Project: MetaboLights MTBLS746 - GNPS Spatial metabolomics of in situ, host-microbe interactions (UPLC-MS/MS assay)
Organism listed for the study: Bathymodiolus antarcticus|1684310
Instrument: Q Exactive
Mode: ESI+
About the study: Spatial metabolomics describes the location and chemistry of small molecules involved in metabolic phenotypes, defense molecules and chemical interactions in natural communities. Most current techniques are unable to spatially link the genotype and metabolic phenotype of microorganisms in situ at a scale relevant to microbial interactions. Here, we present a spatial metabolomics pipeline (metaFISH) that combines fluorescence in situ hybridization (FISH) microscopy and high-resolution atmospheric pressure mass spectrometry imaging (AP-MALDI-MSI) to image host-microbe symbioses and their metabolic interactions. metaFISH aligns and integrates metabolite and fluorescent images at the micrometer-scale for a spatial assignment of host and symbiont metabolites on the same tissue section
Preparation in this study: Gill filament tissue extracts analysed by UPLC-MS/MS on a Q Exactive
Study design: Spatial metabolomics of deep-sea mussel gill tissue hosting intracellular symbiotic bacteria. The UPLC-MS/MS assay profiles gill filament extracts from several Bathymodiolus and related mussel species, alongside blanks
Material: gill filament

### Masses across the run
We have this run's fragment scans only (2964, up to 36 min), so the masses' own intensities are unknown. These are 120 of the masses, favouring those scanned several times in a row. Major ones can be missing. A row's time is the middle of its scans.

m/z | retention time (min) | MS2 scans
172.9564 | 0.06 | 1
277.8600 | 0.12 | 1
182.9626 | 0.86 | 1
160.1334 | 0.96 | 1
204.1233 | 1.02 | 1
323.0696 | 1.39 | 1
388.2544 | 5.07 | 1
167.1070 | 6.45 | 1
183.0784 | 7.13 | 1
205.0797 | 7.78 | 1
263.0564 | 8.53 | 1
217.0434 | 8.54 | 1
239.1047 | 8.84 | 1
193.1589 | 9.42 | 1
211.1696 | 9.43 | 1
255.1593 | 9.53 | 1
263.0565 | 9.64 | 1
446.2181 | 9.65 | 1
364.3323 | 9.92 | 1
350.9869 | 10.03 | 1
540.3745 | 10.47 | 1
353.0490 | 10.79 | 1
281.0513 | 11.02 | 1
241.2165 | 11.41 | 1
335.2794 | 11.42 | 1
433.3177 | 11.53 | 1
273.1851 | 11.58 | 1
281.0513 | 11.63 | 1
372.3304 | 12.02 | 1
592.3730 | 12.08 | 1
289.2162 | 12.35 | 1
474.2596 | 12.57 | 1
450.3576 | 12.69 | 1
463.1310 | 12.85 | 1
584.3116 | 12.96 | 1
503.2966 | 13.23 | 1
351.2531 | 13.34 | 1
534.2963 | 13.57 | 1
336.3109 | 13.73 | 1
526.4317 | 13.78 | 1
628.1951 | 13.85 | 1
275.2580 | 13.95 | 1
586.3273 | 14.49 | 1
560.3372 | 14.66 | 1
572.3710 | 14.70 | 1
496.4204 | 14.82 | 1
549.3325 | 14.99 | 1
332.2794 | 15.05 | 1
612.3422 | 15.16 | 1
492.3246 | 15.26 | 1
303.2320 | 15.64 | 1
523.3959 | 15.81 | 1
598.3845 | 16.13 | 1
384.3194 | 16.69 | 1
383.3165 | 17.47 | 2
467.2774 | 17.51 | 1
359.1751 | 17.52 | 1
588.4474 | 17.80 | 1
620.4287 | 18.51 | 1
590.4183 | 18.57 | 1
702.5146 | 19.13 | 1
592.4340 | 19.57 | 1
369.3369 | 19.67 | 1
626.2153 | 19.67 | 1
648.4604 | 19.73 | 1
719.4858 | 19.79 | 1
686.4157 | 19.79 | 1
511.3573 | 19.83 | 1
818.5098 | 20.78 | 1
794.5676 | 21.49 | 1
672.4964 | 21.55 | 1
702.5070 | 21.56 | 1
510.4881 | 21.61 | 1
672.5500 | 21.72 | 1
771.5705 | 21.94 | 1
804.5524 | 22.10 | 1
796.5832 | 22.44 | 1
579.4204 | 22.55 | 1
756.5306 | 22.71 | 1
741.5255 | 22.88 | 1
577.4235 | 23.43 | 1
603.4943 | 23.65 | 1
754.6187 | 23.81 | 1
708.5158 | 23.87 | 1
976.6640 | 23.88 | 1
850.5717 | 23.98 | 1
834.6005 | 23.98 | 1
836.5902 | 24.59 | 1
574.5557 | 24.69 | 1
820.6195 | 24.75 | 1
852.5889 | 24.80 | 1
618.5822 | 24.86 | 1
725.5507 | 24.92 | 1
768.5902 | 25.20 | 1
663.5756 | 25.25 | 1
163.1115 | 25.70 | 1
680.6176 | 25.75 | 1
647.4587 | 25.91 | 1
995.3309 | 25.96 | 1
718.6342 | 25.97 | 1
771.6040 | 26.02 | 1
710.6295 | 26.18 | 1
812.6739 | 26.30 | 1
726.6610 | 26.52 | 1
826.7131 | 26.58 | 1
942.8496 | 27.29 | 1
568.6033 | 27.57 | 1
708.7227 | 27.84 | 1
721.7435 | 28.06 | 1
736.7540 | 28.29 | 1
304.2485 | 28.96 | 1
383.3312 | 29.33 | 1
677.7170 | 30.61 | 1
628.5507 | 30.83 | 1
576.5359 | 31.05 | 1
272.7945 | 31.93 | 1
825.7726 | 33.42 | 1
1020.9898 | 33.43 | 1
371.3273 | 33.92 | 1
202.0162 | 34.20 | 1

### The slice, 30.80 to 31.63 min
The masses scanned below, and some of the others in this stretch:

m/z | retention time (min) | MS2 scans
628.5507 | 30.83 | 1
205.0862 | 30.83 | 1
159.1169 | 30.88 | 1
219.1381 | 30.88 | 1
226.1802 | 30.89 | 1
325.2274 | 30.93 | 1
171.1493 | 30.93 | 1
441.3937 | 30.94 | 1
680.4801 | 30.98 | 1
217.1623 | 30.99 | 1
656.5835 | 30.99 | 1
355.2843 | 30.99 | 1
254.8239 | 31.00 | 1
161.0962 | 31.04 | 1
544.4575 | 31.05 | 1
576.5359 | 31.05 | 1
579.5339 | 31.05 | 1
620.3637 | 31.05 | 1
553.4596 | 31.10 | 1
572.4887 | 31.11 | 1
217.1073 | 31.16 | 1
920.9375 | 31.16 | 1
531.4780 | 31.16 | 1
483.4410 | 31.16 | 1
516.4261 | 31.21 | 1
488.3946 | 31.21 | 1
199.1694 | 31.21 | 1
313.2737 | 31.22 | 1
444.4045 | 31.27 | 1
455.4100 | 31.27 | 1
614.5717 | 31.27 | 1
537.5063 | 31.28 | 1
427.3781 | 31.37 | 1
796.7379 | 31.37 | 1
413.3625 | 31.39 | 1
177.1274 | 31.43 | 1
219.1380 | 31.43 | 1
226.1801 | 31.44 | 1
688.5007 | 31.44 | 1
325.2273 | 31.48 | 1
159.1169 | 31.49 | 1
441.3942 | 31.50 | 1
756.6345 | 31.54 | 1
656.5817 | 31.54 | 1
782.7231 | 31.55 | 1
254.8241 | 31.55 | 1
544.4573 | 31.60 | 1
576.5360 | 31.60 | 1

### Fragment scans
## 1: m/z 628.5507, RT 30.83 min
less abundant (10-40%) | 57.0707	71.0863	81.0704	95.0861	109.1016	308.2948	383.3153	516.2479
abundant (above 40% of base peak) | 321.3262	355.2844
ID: [M+NH4]+ of TG 34:0, C37H70O6 (rule-based lipid annotation).
Peak assignments: 109.1016 = C8H13+ | 95.0861 = C7H11+ | 81.0704 = C6H9+ | 71.0863 = C5H11+ | 57.0707 = C4H9+

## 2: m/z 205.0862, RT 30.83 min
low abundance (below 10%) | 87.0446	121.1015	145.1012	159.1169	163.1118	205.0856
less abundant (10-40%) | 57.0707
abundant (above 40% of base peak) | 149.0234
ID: Composition C12H13O3+; not identified further.
Peak assignments: 205.0856 = C12H13O3+ (precursor) | 149.0234 = C8H5O3+ (C4H8 lost) | 57.0707 = C4H9+

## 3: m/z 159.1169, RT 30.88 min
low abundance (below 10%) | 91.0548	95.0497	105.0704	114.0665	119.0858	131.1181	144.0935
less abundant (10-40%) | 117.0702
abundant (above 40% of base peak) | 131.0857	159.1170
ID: Composition C12H15+; not identified further.
Peak assignments: 159.1170 = C12H15+ (precursor) | 131.0857 = C10H11+ (C2H4 lost) | 119.0858 = C9H11+ (C3H4 lost) | 117.0702 = C9H9+ (C3H6 lost) | 105.0704 = C8H9+ (C4H6 lost) | 91.0548 = C7H7+ (C5H8 lost)

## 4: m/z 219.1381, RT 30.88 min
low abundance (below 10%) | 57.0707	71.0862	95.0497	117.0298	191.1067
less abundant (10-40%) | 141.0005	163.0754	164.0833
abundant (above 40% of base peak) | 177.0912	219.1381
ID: Composition C14H19O2+; not identified further.
Peak assignments: 219.1381 = C14H19O2+ (precursor) | 191.1067 = C12H15O2+ (C2H4 lost) | 177.0912 = C11H13O2+ (C3H6 lost) | 164.0833 = C10H12O2+• | 163.0754 = C10H11O2+ (C4H8 lost) | 57.0707 = C4H9+
Candidates for C14H18O2 [M+H]+, with the chance of each: 0.12 2,2,7,7-tetramethyl-3,6-dihydrofuro[3,2-g][1]benzofuran, CC1(C)Cc2ccc3c(c2O1)OC(C)(C)C3 | 0.05 3,8-dimethyl-2,3,4,7,8,9-hexahydropyrano[2,3-g]chromene, CC1COc2cc3c(cc2C1)OCC(C)C3 | 0.04 2,2-dimethyl-7-(2-methylprop-2-enoxy)-3H-1-benzofuran, C=C(C)COc1cccc2c1OC(C)(C)C2 | 0.79 none of these

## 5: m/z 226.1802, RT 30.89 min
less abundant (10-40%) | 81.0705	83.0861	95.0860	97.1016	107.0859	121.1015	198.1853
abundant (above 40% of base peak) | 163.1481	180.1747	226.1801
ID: Composition C13H24NO2+; not identified further.
Peak assignments: 226.1801 = C13H24NO2+ (precursor) | 198.1853 = C12H24NO+ (CO lost) | 180.1747 = C12H22N+ (CH2O2 lost) | 163.1481 = C12H19+ (CH5NO2 lost) | 121.1015 = C9H13+ | 107.0859 = C8H11+ | 97.1016 = C7H13+ | 95.0860 = C7H11+ | 83.0861 = C6H11+ | 81.0705 = C6H9+
Candidates, with the chance of each: 0.09 13-amino-13-oxotridecanoic acid, NC(=O)CCCCCCCCCCCC(=O)O as [M+H-H2O]+ (in silico) | 0.03 azacyclotetradecane-2,14-dione, O=C1CCCCCCCCCCCC(=O)N1 as [M+H]+ | 0.03 12-(methylamino)-12-oxododecanoic acid, CNC(=O)CCCCCCCCCCC(=O)O as [M+H-H2O]+ | 0.85 none of these

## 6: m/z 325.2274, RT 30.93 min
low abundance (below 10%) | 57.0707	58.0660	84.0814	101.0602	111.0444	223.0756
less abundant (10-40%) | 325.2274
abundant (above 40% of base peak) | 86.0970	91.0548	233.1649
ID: Composition C21H29N2O+; not identified further.
Peak assignments: 325.2274 = C21H29N2O+ (precursor) | 233.1649 = C14H21N2O+ (C7H8 lost) | 91.0548 = C7H7+ | 86.0970 = C5H12N+ | 84.0814 = C5H10N+

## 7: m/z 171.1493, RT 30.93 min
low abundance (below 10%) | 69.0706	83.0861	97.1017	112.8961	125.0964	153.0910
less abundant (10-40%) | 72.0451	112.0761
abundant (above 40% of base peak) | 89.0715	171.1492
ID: Ion C9H19N2O+, likely [M+H]+ of C9H18N2O; structure open.
Peak assignments: 171.1492 = C9H19N2O+ (precursor) | 125.0964 = C8H13O+ (CH6N2 lost) | 112.0761 = C6H10NO+ (C3H9N lost) | 97.1017 = C7H13+ (C2H6N2O lost) | 89.0715 = C3H9N2O+ (C6H10 lost) | 83.0861 = C6H11+ (C3H8N2O lost) | 72.0451 = C3H6NO+ (C6H13N lost) | 69.0706 = C5H9+
Candidates for C9H18N2O [M+H]+, with the chance of each: 0.46 3-Cyclohexyl-1,1-dimethylurea, CN(C)C(=O)NC1CCCCC1 | 0.03 [(E)-hex-2-enyl] N,N-dimethylcarbamimidate, CCCC=CCOC(=N)N(C)C | 0.51 none of these

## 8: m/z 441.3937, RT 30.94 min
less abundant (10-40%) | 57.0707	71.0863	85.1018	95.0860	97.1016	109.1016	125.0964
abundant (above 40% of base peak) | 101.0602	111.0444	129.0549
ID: Ion C27H53O4+, likely [M+H]+ of C27H52O4; structure open. Likely class: Fatty Acyls.
Peak assignments: 129.0549 = C6H9O3+ | 125.0964 = C8H13O+ | 111.0444 = C6H7O2+ | 109.1016 = C8H13+ | 101.0602 = C5H9O2+ | 97.1016 = C7H13+ | 95.0860 = C7H11+ | 85.1018 = C6H13+ | 71.0863 = C5H11+ | 57.0707 = C4H9+

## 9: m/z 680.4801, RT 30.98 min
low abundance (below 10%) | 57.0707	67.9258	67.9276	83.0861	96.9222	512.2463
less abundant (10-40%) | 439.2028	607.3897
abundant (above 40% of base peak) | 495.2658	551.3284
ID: Tentative composition C42H67NO4P+. Another ion of the same compound would help confirm this.

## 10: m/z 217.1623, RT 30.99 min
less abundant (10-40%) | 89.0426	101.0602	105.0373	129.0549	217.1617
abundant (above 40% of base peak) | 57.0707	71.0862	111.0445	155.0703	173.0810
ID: Tentative composition C12H25OS+. The call may need more than this one scan.

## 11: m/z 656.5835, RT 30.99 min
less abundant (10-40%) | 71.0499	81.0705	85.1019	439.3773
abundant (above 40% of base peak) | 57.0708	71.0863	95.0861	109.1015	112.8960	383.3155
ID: [M+NH4]+ of TG 36:0, C39H74O6 (rule-based lipid annotation).
Peak assignments: 109.1015 = C8H13+ | 95.0861 = C7H11+ | 85.1019 = C6H13+ | 81.0705 = C6H9+ | 71.0863 = C5H11+ | 71.0499 = C4H7O+ | 57.0708 = C4H9+

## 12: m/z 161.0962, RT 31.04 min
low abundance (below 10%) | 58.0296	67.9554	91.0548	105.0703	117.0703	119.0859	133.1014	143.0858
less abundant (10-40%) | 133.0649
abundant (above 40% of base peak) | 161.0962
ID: Composition C11H13O+; not identified further.
Peak assignments: 161.0962 = C11H13O+ (precursor) | 143.0858 = C11H11+ (H2O lost) | 133.1014 = C10H13+ (CO lost) | 133.0649 = C9H9O+ (C2H4 lost) | 119.0859 = C9H11+ (C2H2O lost) | 105.0703 = C8H9+ (C3H4O lost) | 91.0548 = C7H7+ (C4H6O lost)

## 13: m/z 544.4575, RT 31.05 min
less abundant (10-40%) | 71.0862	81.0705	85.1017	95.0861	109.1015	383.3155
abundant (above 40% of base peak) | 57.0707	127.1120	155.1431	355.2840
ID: Composition C31H62NO6+; not identified further.
Peak assignments: 155.1431 = C10H19O+ | 127.1120 = C8H15O+ | 109.1015 = C8H13+ | 95.0861 = C7H11+ | 85.1017 = C6H13+ | 81.0705 = C6H9+ | 71.0862 = C5H11+ | 57.0707 = C4H9+

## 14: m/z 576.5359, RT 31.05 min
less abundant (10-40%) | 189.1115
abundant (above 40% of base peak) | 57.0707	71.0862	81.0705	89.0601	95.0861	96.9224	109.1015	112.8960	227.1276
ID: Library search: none. No formula scored well. Fragments with one fitting formula: 109.1015 C8H13+, 95.0861 C7H11+, 89.0601 C4H9O2+, 81.0705 C6H9+, 71.0862 C5H11+. Commonly read as 89.0601 (polyethylene glycol unit), though other structures fit.

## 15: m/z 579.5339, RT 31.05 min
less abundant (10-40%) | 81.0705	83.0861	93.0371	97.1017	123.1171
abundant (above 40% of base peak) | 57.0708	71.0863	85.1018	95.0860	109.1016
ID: Ion C37H71O4+, likely [M+H-H2O]+ of C37H72O5; structure open.
Peak assignments: 123.1171 = C9H15+ | 109.1016 = C8H13+ | 97.1017 = C7H13+ | 95.0860 = C7H11+ | 85.1018 = C6H13+ | 83.0861 = C6H11+ | 81.0705 = C6H9+ | 71.0863 = C5H11+ | 57.0708 = C4H9+

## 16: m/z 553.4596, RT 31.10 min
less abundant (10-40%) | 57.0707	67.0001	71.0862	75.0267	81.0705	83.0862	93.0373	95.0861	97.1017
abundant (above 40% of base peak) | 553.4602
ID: Composition C35H62NaO3+; not identified further. Another ion of the same compound would help confirm this.
Peak assignments: 553.4602 = C35H62NaO3+ (precursor) | 97.1017 = C7H13+ | 95.0861 = C7H11+ | 83.0862 = C6H11+ | 81.0705 = C6H9+ | 71.0862 = C5H11+ | 57.0707 = C4H9+

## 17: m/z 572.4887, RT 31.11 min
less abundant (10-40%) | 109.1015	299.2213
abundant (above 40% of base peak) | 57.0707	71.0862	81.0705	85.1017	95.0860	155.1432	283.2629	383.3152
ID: triacylglycerol; TG 30:0; C33H62O6; [M+NH4]+. Sum composition; the individual chains are not resolved.
Peak assignments: 155.1432 = C10H19O+ | 109.1015 = C8H13+ | 95.0860 = C7H11+ | 85.1017 = C6H13+ | 81.0705 = C6H9+ | 71.0862 = C5H11+ | 57.0707 = C4H9+

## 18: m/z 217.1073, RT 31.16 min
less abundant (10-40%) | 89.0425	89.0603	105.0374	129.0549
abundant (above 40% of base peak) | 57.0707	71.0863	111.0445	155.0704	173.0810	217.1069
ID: Tentative composition C10H17O5+.
Peak assignments: 217.1069 = C10H17O5+ (precursor) | 173.0810 = C8H13O4+ (C2H4O lost) | 155.0704 = C8H11O3+ (C2H6O2 lost) | 129.0549 = C6H9O3+ (C4H8O2 lost) | 111.0445 = C6H7O2+ | 89.0603 = C4H9O2+ | 71.0863 = C5H11+ | 57.0707 = C4H9+

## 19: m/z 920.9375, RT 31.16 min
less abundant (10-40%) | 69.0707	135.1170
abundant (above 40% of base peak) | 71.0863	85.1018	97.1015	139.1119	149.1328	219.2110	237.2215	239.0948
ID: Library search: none. No formula scored well. Fragments with one fitting formula: 149.1328 C11H17+, 139.1119 C9H15O+, 135.1170 C10H15+, 97.1015 C7H13+, 85.1018 C6H13+, 71.0863 C5H11+, 69.0707 C5H9+.

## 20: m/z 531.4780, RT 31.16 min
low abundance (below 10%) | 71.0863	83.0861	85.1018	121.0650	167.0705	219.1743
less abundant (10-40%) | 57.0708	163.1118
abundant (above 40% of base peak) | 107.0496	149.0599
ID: Likely Irganox 1076, CCCCCCCCCCCCCCCCCCOC(=O)CCc1cc(C(C)(C)C)c(O)c(C(C)(C)C)c1 or a close isomer (C35H62O3, [M+H]+). Likely class: Fatty Acyls.
Peak assignments: 167.0705 = C9H11O3+ | 163.1118 = C11H15O+ | 149.0599 = C9H9O2+ | 107.0496 = C7H7O+ | 85.1018 = C6H13+ | 71.0863 = C5H11+ | 57.0708 = C4H9+

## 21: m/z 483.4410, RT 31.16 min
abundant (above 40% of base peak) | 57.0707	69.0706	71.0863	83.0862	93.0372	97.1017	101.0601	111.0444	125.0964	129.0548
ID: Tentative composition C30H59O4+.
Peak assignments: 129.0548 = C6H9O3+ | 125.0964 = C8H13O+ | 111.0444 = C6H7O2+ | 101.0601 = C5H9O2+ | 97.1017 = C7H13+ | 83.0862 = C6H11+ | 71.0863 = C5H11+ | 69.0706 = C5H9+ | 57.0707 = C4H9+

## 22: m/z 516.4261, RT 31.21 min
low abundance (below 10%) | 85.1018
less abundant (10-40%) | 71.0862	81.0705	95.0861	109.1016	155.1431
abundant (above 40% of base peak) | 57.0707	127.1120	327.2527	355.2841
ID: Composition C29H58NO6+; not identified further.
Peak assignments: 155.1431 = C10H19O+ | 127.1120 = C8H15O+ | 109.1016 = C8H13+ | 95.0861 = C7H11+ | 85.1018 = C6H13+ | 81.0705 = C6H9+ | 71.0862 = C5H11+ | 57.0707 = C4H9+

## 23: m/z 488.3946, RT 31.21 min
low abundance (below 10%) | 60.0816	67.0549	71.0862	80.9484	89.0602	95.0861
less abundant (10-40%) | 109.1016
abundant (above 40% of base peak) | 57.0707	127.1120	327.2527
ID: Tentative composition C27H54NO6+.
Peak assignments: 127.1120 = C8H15O+ | 109.1016 = C8H13+ | 95.0861 = C7H11+ | 71.0862 = C5H11+ | 67.0549 = C5H7+ | 57.0707 = C4H9+

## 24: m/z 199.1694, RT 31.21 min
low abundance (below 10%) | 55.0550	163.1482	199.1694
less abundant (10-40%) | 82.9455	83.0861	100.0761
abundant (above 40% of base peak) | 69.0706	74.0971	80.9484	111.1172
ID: Composition C12H23O2+; not identified further.
Peak assignments: 199.1694 = C12H23O2+ (precursor) | 163.1482 = C12H19+ (2 H2O lost) | 111.1172 = C8H15+ (C4H8O2 lost) | 83.0861 = C6H11+ | 69.0706 = C5H9+ | 55.0550 = C4H7+
Candidates, with the chance of each: 0.12 CC(C)C(=O)OCC(C)(C)C(O)C(C)C as [M+H-H2O]+ | 0.03 [(E)-6-methylhept-4-enyl] 2-methylpropanoate, CC(C)C=CCCCOC(=O)C(C)C as [M+H]+ | 0.85 none of these

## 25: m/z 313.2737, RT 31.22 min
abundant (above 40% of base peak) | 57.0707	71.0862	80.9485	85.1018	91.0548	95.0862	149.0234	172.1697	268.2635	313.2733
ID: Composition C19H37O3+; not identified further. May be an in-source fragment.
Peak assignments: 313.2733 = C19H37O3+ (precursor) | 95.0862 = C7H11+ | 91.0548 = C7H7+ | 85.1018 = C6H13+ | 71.0862 = C5H11+ | 57.0707 = C4H9+

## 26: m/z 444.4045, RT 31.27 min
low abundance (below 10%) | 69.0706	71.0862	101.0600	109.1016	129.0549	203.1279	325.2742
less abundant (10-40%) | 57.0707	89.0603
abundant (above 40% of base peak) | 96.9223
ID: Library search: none. No formula scored well. Fragments with one fitting formula: 129.0549 C6H9O3+, 109.1016 C8H13+, 101.0600 C5H9O2+, 89.0603 C4H9O2+, 71.0862 C5H11+, 69.0706 C5H9+. Commonly read as 89.0603 (polyethylene glycol unit), though other structures fit.

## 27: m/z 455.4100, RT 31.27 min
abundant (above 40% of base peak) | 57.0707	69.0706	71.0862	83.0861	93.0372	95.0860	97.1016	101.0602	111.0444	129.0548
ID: Ion C28H55O4+, likely [M+H]+ of C28H54O4; structure open.
Peak assignments: 129.0548 = C6H9O3+ | 111.0444 = C6H7O2+ | 101.0602 = C5H9O2+ | 97.1016 = C7H13+ | 95.0860 = C7H11+ | 83.0861 = C6H11+ | 71.0862 = C5H11+ | 69.0706 = C5H9+ | 57.0707 = C4H9+

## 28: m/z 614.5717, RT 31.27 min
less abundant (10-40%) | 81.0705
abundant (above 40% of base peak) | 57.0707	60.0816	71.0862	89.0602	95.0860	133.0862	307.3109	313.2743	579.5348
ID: Composition C37H76NO5+; not identified further. Likely class: Glycerolipids.
Peak assignments: 313.2743 = C19H37O3+ | 95.0860 = C7H11+ | 81.0705 = C6H9+ | 71.0862 = C5H11+ | 57.0707 = C4H9+

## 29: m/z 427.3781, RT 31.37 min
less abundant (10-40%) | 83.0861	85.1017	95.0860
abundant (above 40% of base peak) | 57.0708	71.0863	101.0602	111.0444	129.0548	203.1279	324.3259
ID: Ion C26H51O4+, likely [M+H]+ of C26H50O4; structure open.
Peak assignments: 203.1279 = C10H19O4+ | 129.0548 = C6H9O3+ | 111.0444 = C6H7O2+ | 101.0602 = C5H9O2+ | 95.0860 = C7H11+ | 85.1017 = C6H13+ | 83.0861 = C6H11+ | 71.0863 = C5H11+ | 57.0708 = C4H9+
Candidates for C26H50O4 [M+H]+, with the chance of each: 0.06 bis(8-methylnonyl) hexanedioate, CC(C)CCCCCCCOC(=O)CCCCC(=O)OCCCCCCCC(C)C | 0.04 1-O-hexadecyl 6-O-(2-methylpropyl) hexanedioate, CCCCCCCCCCCCCCCCOC(=O)CCCCC(=O)OCC(C)C | 0.90 none of these

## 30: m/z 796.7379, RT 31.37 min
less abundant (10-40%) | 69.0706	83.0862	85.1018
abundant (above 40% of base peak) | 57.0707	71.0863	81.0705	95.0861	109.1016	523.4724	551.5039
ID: triacylglycerol; TG 46:0; C49H94O6; [M+NH4]+.
Peak assignments: 551.5039 = C35H67O4+ | 523.4724 = C33H63O4+ | 109.1016 = C8H13+ | 95.0861 = C7H11+ | 85.1018 = C6H13+ | 83.0862 = C6H11+ | 81.0705 = C6H9+ | 71.0863 = C5H11+ | 69.0706 = C5H9+ | 57.0707 = C4H9+

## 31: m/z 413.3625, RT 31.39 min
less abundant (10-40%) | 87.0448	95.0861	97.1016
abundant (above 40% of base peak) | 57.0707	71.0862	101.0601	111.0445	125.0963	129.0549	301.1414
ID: Ion C25H49O4+, likely [M+H]+ of C25H48O4; structure open. Likely class: Fatty Acyls.
Peak assignments: 129.0549 = C6H9O3+ | 125.0963 = C8H13O+ | 111.0445 = C6H7O2+ | 101.0601 = C5H9O2+ | 97.1016 = C7H13+ | 95.0861 = C7H11+ | 87.0448 = C4H7O2+ | 71.0862 = C5H11+ | 57.0707 = C4H9+

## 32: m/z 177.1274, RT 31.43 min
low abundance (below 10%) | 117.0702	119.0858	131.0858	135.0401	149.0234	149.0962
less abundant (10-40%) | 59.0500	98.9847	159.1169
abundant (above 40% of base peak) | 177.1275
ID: Composition C12H17O+; not identified further.
Peak assignments: 177.1275 = C12H17O+ (precursor) | 159.1169 = C12H15+ (H2O lost) | 149.0962 = C10H13O+ (C2H4 lost) | 131.0858 = C10H11+ (C2H6O lost) | 119.0858 = C9H11+ (C3H6O lost) | 117.0702 = C9H9+ (C3H8O lost) | 59.0500 = C3H7O+

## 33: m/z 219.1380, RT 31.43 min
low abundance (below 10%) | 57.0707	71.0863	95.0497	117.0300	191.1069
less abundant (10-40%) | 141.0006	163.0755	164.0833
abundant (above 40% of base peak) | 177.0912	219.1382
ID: Composition C14H19O2+; not identified further.
Peak assignments: 219.1382 = C14H19O2+ (precursor) | 191.1069 = C12H15O2+ (C2H4 lost) | 177.0912 = C11H13O2+ (C3H6 lost) | 164.0833 = C10H12O2+• | 163.0755 = C10H11O2+ (C4H8 lost) | 71.0863 = C5H11+ | 57.0707 = C4H9+

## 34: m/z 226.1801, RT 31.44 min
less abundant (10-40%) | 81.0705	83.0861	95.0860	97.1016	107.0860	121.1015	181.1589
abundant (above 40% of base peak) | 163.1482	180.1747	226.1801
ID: Composition C13H24NO2+; not identified further.
Peak assignments: 226.1801 = C13H24NO2+ (precursor) | 181.1589 = C12H21O+ (CH3NO lost) | 180.1747 = C12H22N+ (CH2O2 lost) | 163.1482 = C12H19+ (CH5NO2 lost) | 121.1015 = C9H13+ | 107.0860 = C8H11+ | 97.1016 = C7H13+ | 95.0860 = C7H11+ | 83.0861 = C6H11+ | 81.0705 = C6H9+
Candidates, with the chance of each: 0.09 13-amino-13-oxotridecanoic acid, NC(=O)CCCCCCCCCCCC(=O)O as [M+H-H2O]+ (in silico) | 0.03 azacyclotetradecane-2,14-dione, O=C1CCCCCCCCCCCC(=O)N1 as [M+H]+ | 0.03 12-(methylamino)-12-oxododecanoic acid, CNC(=O)CCCCCCCCCCC(=O)O as [M+H-H2O]+ | 0.85 none of these

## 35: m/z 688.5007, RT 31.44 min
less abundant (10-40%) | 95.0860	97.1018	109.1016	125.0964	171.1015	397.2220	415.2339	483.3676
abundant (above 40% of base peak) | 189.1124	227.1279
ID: Tentative composition C37H70NO10+.
Peak assignments: 415.2339 = C21H35O8+ | 227.1279 = C12H19O4+ | 189.1124 = C9H17O4+ | 171.1015 = C9H15O3+ | 125.0964 = C8H13O+ | 109.1016 = C8H13+ | 97.1018 = C7H13+ | 95.0860 = C7H11+

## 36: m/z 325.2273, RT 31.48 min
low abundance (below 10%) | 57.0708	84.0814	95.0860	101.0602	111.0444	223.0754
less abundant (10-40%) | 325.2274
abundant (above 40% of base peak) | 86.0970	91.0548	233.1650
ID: Composition C21H29N2O+; not identified further. Likely class: Carboxylic acids and derivatives.
Peak assignments: 325.2274 = C21H29N2O+ (precursor) | 233.1650 = C14H21N2O+ (C7H8 lost) | 91.0548 = C7H7+ | 86.0970 = C5H12N+ | 84.0814 = C5H10N+

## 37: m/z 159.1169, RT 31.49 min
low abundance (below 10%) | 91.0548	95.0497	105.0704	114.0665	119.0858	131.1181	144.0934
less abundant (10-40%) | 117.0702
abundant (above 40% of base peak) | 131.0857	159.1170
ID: Composition C12H15+; not identified further.
Peak assignments: 159.1170 = C12H15+ (precursor) | 131.0857 = C10H11+ (C2H4 lost) | 119.0858 = C9H11+ (C3H4 lost) | 117.0702 = C9H9+ (C3H6 lost) | 105.0704 = C8H9+ (C4H6 lost) | 91.0548 = C7H7+ (C5H8 lost)

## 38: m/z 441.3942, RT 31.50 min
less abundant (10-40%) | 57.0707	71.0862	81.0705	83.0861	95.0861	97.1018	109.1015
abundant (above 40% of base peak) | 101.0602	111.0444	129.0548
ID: Ion C27H53O4+, likely [M+H]+ of C27H52O4; structure open.
Peak assignments: 129.0548 = C6H9O3+ | 111.0444 = C6H7O2+ | 109.1015 = C8H13+ | 101.0602 = C5H9O2+ | 97.1018 = C7H13+ | 95.0861 = C7H11+ | 83.0861 = C6H11+ | 81.0705 = C6H9+ | 71.0862 = C5H11+ | 57.0707 = C4H9+

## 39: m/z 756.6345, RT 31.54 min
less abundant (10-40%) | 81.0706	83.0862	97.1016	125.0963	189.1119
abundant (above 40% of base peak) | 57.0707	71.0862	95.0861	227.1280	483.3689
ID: Ion C44H86NO8+, likely [M+NH4]+ of C44H82O8; structure open.
Peak assignments: 483.3689 = C28H51O6+ | 227.1280 = C12H19O4+ | 189.1119 = C9H17O4+ | 125.0963 = C8H13O+ | 97.1016 = C7H13+ | 95.0861 = C7H11+ | 83.0862 = C6H11+ | 81.0706 = C6H9+ | 71.0862 = C5H11+ | 57.0707 = C4H9+
Candidates for C44H82O8 [M+NH4]+, with the chance of each: 0.05 CCCCCCCCCCCCCCCC(=O)OCC(COC(=O)CCCCCCCCCCCCCCC)OC(=O)CC(C)CCC(C)C(=O)O | 0.95 none of these

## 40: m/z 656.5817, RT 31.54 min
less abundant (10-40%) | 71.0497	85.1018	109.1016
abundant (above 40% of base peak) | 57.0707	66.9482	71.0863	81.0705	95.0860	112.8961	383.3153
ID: [M+NH4]+ of TG 36:0, C39H74O6 (rule-based lipid annotation).
Peak assignments: 109.1016 = C8H13+ | 95.0860 = C7H11+ | 85.1018 = C6H13+ | 81.0705 = C6H9+ | 71.0863 = C5H11+ | 71.0497 = C4H7O+ | 57.0707 = C4H9+

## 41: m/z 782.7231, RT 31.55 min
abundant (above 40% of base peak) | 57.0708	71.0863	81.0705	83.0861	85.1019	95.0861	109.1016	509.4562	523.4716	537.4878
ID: Lipid: TG 45:0 (C48H92O6, [M+NH4]+). Sum composition; the individual chains are not resolved.
Peak assignments: 109.1016 = C8H13+ | 95.0861 = C7H11+ | 85.1019 = C6H13+ | 83.0861 = C6H11+ | 81.0705 = C6H9+ | 71.0863 = C5H11+ | 57.0708 = C4H9+

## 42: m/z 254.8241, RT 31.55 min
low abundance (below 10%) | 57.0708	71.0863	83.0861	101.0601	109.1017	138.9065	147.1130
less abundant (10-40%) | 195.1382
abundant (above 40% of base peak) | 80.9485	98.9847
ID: Probably not a sample metabolite as such: salt cluster ion, Cl4Na5+.

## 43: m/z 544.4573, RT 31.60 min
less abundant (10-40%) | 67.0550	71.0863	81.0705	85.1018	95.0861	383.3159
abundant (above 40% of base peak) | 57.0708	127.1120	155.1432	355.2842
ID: Composition C31H62NO6+; not identified further.
Peak assignments: 383.3159 = C23H43O4+ | 155.1432 = C10H19O+ | 127.1120 = C8H15O+ | 95.0861 = C7H11+ | 85.1018 = C6H13+ | 81.0705 = C6H9+ | 71.0863 = C5H11+ | 67.0550 = C5H7+ | 57.0708 = C4H9+

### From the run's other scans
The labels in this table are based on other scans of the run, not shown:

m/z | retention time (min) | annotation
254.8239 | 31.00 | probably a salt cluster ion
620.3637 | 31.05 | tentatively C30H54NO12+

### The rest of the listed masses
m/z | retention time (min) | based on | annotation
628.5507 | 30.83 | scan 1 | TG 34:0, C37H70O6 [M+NH4]+
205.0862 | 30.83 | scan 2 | C12H13O3+
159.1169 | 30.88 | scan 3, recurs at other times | C12H15+ (perhaps background, or a peak's tail)
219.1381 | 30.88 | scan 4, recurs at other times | C14H19O2+ (perhaps background, or a peak's tail)
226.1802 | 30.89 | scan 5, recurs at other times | C13H24NO2+ (perhaps background, or a peak's tail)
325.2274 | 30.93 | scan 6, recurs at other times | C21H29N2O+ (perhaps background, or a peak's tail)
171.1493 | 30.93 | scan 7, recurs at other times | probably C9H18N2O [M+H]+ (perhaps background, or a peak's tail)
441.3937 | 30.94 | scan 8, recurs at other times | probably C27H52O4 [M+H]+ (perhaps background, or a peak's tail)
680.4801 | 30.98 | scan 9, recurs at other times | tentatively C42H67NO4P+ (perhaps background, or a peak's tail)
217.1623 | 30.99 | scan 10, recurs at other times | tentatively C12H25OS+ (perhaps background, or a peak's tail)
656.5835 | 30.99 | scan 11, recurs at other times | TG 36:0, C39H74O6 [M+NH4]+ (perhaps background, or a peak's tail)
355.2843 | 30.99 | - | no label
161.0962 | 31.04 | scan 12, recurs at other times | C11H13O+ (perhaps background, or a peak's tail)
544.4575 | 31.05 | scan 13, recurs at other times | C31H62NO6+ (perhaps background, or a peak's tail)
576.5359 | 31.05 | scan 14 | no label
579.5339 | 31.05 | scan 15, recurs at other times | probably C37H72O5 [M+H-H2O]+ (perhaps background, or a peak's tail)
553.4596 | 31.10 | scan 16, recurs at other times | probably C35H62NaO3+ (perhaps background, or a peak's tail)
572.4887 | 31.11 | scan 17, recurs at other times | TG 30:0, C33H62O6 [M+NH4]+ (perhaps background, or a peak's tail)
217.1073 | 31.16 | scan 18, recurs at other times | tentatively C10H17O5+ (perhaps background, or a peak's tail)
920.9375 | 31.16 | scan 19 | no label
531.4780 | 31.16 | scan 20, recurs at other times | likely Irganox 1076 or an isomer, C35H62O3 [M+H]+, usually a lab contaminant (perhaps background, or a peak's tail)
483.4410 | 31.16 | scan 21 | tentatively C30H59O4+
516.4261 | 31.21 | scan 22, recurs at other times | C29H58NO6+ (perhaps background, or a peak's tail)
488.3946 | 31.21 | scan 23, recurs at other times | tentatively C27H54NO6+ (perhaps background, or a peak's tail)
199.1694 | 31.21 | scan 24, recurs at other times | C12H23O2+ (perhaps background, or a peak's tail)
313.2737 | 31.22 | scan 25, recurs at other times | C19H37O3+ (perhaps background, or a peak's tail)
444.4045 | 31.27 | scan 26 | no label
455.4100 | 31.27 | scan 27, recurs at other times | probably C28H54O4 [M+H]+ (perhaps background, or a peak's tail)
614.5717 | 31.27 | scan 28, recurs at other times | C37H76NO5+ (perhaps background, or a peak's tail)
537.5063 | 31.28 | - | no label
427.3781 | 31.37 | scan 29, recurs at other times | probably C26H50O4 [M+H]+ (perhaps background, or a peak's tail)
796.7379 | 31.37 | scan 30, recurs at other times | TG 46:0, C49H94O6 [M+NH4]+ (perhaps background, or a peak's tail)
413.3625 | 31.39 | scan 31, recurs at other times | probably C25H48O4 [M+H]+ (perhaps background, or a peak's tail)
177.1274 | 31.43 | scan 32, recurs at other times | C12H17O+ (perhaps background, or a peak's tail)
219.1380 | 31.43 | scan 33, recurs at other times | C14H19O2+ (perhaps background, or a peak's tail)
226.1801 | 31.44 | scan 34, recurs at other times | C13H24NO2+ (perhaps background, or a peak's tail)
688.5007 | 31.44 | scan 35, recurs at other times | tentatively C37H70NO10+ (perhaps background, or a peak's tail)
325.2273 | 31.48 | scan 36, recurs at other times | C21H29N2O+ (perhaps background, or a peak's tail)
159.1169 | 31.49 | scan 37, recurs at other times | C12H15+ (perhaps background, or a peak's tail)
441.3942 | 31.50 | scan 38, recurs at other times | probably C27H52O4 [M+H]+ (perhaps background, or a peak's tail)
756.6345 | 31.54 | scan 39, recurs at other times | probably C44H82O8 [M+NH4]+ (perhaps background, or a peak's tail)
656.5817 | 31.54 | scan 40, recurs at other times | TG 36:0, C39H74O6 [M+NH4]+ (perhaps background, or a peak's tail)
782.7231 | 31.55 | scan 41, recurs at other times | TG 45:0, C48H92O6 [M+NH4]+ (perhaps background, or a peak's tail)
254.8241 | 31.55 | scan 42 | probably a salt cluster ion
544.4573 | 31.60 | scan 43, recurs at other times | C31H62NO6+ (perhaps background, or a peak's tail)
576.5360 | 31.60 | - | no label